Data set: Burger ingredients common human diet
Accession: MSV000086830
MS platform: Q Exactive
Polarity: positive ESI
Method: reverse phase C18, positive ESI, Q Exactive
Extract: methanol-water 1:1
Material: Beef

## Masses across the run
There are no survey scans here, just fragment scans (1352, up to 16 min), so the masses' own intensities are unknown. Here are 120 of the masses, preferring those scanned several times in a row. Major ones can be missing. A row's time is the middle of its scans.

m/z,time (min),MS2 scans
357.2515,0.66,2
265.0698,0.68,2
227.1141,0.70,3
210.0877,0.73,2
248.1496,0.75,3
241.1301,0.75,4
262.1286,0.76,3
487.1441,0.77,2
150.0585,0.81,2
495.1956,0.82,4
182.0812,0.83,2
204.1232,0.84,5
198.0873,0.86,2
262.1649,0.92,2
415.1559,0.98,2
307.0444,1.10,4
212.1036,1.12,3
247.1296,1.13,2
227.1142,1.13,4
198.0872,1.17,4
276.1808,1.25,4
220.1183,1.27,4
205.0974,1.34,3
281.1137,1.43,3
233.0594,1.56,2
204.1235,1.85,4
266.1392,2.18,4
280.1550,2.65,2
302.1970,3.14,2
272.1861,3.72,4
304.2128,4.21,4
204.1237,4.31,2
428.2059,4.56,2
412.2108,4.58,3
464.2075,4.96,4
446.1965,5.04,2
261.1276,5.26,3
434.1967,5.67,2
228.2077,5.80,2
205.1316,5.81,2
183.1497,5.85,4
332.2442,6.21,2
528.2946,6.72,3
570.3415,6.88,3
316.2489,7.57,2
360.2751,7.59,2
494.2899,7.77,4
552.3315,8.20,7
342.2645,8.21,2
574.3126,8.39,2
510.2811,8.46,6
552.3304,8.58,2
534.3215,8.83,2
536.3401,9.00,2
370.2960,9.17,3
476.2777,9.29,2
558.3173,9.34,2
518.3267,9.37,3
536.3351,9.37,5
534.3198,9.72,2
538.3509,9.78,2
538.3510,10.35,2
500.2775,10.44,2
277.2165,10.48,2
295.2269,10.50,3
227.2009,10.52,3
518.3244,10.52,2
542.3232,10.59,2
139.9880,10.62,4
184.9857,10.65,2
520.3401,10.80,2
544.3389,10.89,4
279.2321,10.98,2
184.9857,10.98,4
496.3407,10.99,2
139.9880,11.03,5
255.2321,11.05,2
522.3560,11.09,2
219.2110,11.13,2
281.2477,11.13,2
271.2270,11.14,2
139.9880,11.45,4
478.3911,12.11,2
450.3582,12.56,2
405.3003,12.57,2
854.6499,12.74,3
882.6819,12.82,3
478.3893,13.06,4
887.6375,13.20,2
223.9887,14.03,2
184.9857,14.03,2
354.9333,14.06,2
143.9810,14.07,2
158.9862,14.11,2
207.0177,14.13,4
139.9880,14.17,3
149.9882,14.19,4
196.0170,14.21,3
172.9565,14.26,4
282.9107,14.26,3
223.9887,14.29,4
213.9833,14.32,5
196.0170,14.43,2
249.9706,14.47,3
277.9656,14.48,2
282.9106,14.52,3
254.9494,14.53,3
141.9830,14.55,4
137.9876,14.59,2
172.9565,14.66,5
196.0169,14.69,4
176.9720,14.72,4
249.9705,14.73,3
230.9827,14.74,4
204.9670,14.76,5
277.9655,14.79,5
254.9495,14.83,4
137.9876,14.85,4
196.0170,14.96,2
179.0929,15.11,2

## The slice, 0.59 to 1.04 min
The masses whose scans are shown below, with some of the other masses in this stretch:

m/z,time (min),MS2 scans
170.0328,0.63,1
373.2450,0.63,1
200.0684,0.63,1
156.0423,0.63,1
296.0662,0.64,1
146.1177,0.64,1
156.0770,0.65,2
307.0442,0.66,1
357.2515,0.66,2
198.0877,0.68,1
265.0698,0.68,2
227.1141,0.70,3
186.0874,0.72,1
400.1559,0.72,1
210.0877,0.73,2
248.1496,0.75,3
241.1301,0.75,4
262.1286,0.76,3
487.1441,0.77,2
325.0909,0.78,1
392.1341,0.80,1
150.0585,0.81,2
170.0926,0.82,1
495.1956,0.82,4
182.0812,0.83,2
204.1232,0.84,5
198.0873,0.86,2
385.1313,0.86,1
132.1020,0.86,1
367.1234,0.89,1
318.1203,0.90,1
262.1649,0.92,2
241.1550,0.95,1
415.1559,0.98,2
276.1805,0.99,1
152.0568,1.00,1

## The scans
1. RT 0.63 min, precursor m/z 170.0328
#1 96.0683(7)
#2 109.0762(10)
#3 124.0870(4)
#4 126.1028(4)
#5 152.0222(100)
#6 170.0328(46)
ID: Mass differences fit H2O to 152.0222. [M+K]+ of C4H9N3O2, probably Creatine, CN(CC(=O)O)C(=N)N. Confidence 0.81. Likely class: Carboxylic acids and derivatives. This ion alone may not settle the call.

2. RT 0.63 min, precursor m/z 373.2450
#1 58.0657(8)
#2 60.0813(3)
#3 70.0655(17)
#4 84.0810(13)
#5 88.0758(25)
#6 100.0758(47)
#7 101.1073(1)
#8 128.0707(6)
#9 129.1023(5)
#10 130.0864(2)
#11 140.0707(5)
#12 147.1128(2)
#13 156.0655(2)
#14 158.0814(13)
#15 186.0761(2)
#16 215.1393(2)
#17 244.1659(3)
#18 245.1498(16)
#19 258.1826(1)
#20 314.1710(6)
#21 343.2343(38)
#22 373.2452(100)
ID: Ion formula C17H33N4O5+; adduct and structure open. Confidence 0.93.

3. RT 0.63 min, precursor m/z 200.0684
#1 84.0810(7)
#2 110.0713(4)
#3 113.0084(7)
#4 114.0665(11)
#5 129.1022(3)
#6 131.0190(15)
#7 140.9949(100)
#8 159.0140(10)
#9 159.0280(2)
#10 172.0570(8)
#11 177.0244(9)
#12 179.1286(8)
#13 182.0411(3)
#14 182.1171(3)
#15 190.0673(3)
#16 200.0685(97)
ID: Mass differences fit C3H9N to 140.9949. Likely formula C7H15NO3 ([M+K]+, ion C7H15KNO3+). This ion alone may not settle the call. Confidence 0.85.

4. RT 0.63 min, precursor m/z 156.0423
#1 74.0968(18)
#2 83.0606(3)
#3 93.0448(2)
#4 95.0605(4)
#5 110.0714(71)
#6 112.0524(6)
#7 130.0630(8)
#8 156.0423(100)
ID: No annotation.

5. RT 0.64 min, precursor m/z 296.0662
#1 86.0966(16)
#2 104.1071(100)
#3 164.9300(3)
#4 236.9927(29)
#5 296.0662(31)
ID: Best structure, with high confidence: Glycero-3-phosphocholine, C[N+](C)(C)CCOP(=O)([O-])OCC(O)CO (C8H20NO6P, [M+K]+). Confidence 0.95. Likely class: Glycerophospholipids.
Ranked candidates for C8H20NO6P [M+K]+: Glycero-3-phosphocholine, C[N+](C)(C)CCOP(=O)([O-])OCC(O)CO (95%); other (5%)

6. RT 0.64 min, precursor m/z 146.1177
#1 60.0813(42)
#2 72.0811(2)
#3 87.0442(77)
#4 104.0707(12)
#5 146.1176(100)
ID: Ion formula C7H16NO2+; adduct and structure open. Confidence 1.00.

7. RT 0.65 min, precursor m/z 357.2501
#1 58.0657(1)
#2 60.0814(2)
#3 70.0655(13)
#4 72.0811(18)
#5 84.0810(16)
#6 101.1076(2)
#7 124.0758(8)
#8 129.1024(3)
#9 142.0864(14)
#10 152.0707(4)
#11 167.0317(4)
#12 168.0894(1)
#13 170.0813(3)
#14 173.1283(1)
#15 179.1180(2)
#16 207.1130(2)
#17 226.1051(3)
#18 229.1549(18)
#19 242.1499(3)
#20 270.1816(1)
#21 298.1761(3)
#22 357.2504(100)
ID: Mass differences fit C3H9N to 298.1761. Fragments with one fitting formula: 142.0864 C7H12NO2+, 124.0758 C7H10NO+, 84.0810 C5H10N+, 72.0811 C4H10N+, 70.0655 C4H8N+. Often a marker: 84.0810 (lysine or pipecolate immonium), 70.0655 (proline immonium); isomers are possible. Tentative formulas, best first: C17H33N4O4+ 0.43.

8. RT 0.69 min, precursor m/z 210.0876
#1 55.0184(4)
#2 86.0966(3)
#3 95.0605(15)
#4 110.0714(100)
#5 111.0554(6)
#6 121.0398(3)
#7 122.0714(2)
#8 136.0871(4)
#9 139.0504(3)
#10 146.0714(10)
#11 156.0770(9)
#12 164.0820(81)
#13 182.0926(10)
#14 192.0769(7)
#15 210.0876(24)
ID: Level 3: related to the [M+H]+ ion of a known compound, CCC(=O)NC(Cc1c[nH]cn1)C(=O)O, with -H2 (-2.0157 Da). Ion C9H12N3O3+, neutral C9H11N3O3. Most simply two fewer hydrogens (one more ring or double bond), position undetermined. The formula is firmer than the structure.

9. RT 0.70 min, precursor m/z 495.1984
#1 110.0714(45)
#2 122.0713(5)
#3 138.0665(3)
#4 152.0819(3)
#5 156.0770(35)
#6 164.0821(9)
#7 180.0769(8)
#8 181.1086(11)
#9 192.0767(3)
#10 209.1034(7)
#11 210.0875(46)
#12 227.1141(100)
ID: Fragments with one fitting formula: 156.0770 C6H10N3O2+, 122.0713 C6H8N3+, 110.0714 C5H8N3+. Often a marker: 110.0714 (histidine immonium); isomers are possible.

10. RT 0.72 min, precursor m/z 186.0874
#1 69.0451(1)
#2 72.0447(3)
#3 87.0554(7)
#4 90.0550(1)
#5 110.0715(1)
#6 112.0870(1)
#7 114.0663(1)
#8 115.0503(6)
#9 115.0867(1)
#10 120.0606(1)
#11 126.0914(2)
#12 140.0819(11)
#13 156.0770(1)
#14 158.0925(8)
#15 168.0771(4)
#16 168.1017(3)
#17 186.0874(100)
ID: Ion formula C7H12N3O3+; adduct and structure open. Confidence 0.98.

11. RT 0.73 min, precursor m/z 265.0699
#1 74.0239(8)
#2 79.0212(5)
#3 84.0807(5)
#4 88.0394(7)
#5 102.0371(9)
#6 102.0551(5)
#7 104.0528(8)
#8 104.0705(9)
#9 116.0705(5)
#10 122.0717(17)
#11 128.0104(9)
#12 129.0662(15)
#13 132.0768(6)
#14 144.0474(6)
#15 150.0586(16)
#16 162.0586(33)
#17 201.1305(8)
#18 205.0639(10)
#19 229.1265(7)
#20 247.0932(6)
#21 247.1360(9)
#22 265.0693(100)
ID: Ion formula C9H14KN4O3+; adduct and structure open. This ion alone may not settle the call.

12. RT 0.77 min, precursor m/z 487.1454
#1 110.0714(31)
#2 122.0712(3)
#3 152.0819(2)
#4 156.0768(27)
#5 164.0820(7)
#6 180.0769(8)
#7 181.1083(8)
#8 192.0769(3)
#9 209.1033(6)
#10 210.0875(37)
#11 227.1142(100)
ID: Fragments with one fitting formula: 156.0768 C6H10N3O2+, 110.0714 C5H8N3+. Often a marker: 110.0714 (histidine immonium); isomers are possible.

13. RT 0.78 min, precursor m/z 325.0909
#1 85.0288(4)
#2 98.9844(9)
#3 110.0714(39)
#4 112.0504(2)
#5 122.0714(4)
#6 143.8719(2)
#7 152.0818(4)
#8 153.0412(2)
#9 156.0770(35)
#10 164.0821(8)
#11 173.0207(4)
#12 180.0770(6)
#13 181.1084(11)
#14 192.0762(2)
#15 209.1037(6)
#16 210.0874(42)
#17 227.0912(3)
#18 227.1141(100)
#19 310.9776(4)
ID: Ion C9H18N4O7P+; neutral C9H17N4O7P, RDBE 4; structure open.

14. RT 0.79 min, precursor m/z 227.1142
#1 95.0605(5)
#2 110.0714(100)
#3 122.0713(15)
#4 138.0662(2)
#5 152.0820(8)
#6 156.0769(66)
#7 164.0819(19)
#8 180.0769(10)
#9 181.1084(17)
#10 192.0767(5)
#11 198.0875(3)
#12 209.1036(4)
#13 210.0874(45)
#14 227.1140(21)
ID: Carnosine, C9H14N4O3, [M+H]+, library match (level 2). SMILES NCCC(=O)NC(Cc1c[nH]cn1)C(=O)O. (Organic acids and derivatives / Peptidomimetics)

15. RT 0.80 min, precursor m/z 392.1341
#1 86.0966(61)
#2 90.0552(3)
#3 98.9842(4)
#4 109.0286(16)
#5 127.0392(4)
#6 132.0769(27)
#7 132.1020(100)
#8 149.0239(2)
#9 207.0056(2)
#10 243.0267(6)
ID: Fragments with one fitting formula: 132.1020 C6H14NO2+, 109.0286 C6H5O2+, 86.0966 C5H12N+. Often a marker: 86.0966 (leucine or isoleucine immonium); isomers are possible.

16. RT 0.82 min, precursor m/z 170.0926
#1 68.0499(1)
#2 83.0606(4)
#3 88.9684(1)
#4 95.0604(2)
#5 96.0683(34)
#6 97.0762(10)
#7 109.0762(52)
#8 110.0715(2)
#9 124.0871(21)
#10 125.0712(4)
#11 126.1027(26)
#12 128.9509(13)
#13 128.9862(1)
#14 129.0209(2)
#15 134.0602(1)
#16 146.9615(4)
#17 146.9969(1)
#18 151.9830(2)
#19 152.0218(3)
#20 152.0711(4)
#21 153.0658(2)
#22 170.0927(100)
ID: Neutral formula C7H11N3O2 ([M+H]+); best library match 3-methylhistidine, SMILES Cn1cncc1CC(N)C(=O)O. The spectrum does not separate it from 1-Methyl-L-histidine (Cn1cnc(CC(N)C(=O)O)c1). (Carboxylic acids and derivatives)

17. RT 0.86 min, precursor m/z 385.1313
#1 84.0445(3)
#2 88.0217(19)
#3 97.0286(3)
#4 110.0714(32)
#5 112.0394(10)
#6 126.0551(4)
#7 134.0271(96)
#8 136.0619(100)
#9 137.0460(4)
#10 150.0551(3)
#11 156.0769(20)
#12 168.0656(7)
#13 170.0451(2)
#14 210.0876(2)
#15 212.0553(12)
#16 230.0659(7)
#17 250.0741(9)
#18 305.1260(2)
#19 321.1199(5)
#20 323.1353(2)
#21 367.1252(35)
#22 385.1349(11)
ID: Fragments with one fitting formula: 168.0656 C8H10NO3+, 156.0769 C6H10N3O2+, 136.0619 C5H6N5+, 112.0394 C5H6NO2+, 110.0714 C5H8N3+. Often a marker: 136.0619 (protonated adenine), 110.0714 (histidine immonium); isomers are possible.

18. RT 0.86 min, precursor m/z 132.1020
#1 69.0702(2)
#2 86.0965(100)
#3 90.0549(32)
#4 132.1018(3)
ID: Mass differences fit C3H6 to 90.0549, CH2O2 to 86.0965. [M+H]+ of C6H13NO2; a weak lead is Leucine, CC(C)CC(N)C(=O)O or something close to it. Confidence 0.55. Likely class: Carboxylic acids and derivatives.

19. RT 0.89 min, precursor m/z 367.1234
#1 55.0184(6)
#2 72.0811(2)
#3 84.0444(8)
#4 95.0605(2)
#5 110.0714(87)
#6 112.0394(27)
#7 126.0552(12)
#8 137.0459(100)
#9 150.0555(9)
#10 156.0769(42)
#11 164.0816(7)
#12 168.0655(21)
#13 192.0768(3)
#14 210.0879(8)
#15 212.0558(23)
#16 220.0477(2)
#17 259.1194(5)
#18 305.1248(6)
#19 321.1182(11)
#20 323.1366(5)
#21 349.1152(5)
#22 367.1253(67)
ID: Mass differences fit CH2O2 to 321.1182. Fragments with one fitting formula: 168.0655 C8H10NO3+, 156.0769 C6H10N3O2+, 137.0459 C5H5N4O+, 112.0394 C5H6NO2+, 110.0714 C5H8N3+. Often a marker: 110.0714 (histidine immonium); isomers are possible.

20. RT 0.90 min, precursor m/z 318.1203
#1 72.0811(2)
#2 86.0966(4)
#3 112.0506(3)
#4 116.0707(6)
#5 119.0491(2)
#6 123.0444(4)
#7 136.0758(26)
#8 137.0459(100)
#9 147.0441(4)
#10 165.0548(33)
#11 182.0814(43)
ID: Fragments with one fitting formula: 137.0459 C5H5N4O+, 136.0758 C8H10NO+, 116.0707 C5H10NO2+. Often a marker: 136.0758 (tyrosine immonium); isomers are possible. Tentative formulas, best first: C14H16N5O4+ 0.88. The first would be C14H15N5O4 as [M+H]+.

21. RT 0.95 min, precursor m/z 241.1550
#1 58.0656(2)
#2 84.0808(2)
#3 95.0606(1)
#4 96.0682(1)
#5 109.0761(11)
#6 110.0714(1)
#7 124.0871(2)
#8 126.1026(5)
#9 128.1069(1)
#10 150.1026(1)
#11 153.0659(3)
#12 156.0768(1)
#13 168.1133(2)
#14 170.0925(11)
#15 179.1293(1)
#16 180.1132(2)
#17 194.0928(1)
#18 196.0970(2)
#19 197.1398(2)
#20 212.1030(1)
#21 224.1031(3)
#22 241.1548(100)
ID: Mass differences fit C2H7N to 196.0970. Ion formula probably C12H21N2O3+. This ion alone may not settle the call.

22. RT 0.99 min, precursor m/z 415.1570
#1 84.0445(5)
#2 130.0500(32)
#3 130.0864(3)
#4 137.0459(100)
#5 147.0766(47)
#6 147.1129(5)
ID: Fragments with one fitting formula: 147.1129 C6H15N2O2+, 147.0766 C5H11N2O3+, 137.0459 C5H5N4O+, 130.0500 C5H8NO3+, 84.0445 C4H6NO+. Tentative formulas, best first: C15H23N6O8+ 0.19.

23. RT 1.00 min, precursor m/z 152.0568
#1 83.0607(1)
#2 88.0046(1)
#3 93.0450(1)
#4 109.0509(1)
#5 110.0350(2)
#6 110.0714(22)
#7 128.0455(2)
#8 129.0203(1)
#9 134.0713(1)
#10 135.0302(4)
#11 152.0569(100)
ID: Mass differences fit NH3 to 135.0302. Ion formula C5H6N5O+; adduct and structure open.

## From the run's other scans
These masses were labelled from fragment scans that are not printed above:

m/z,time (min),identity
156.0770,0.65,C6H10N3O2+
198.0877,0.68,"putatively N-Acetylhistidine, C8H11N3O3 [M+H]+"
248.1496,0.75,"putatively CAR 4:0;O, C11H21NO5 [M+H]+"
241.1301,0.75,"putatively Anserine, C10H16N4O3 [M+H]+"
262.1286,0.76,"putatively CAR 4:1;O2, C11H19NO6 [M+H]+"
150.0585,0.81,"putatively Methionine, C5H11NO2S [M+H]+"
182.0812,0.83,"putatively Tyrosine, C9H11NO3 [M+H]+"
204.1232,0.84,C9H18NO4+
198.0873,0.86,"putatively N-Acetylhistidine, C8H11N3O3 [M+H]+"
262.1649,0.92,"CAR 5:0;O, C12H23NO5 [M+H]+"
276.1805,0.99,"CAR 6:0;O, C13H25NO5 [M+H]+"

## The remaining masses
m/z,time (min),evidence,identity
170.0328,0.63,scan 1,"likely Creatine, C4H9N3O2 [M+K]+"
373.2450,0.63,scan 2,C17H33N4O5+
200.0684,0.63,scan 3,probably C7H15NO3 [M+K]+
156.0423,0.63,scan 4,no label
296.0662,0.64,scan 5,"Glycero-3-phosphocholine, C8H20NO6P [M+K]+"
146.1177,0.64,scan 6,C7H16NO2+
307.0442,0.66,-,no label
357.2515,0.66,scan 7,no label
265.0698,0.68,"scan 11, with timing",probably [M+K]+ of the molecule that gives 227.1141 (putatively Carnosine)
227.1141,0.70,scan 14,"putatively Carnosine, C9H14N4O3 [M+H]+"
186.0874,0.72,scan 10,C7H12N3O3+
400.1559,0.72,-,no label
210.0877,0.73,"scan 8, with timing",probably [M+H-NH3]+ of the molecule that gives 227.1141 (putatively Carnosine)
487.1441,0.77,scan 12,no label
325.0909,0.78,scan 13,C9H18N4O7P+
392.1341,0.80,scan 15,no label
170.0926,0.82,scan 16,"putatively 3-methylhistidine or an isomer, C7H11N3O2 [M+H]+"
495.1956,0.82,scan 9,no label
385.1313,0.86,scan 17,no label
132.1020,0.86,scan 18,"tentatively Leucine or an isomer, C6H13NO2 [M+H]+"
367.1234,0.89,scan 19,no label
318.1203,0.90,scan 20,no label
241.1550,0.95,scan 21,tentatively C12H21N2O3+
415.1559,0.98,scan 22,no label
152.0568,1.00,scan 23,probably C5H6N5O+

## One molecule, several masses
- At 0.70 min, 3 masses probably come from one molecule, putatively Carnosine (C9H14N4O3): 227.1141 [M+H]+, 265.0698 [M+K]+ and 210.0877 [M+H-NH3]+.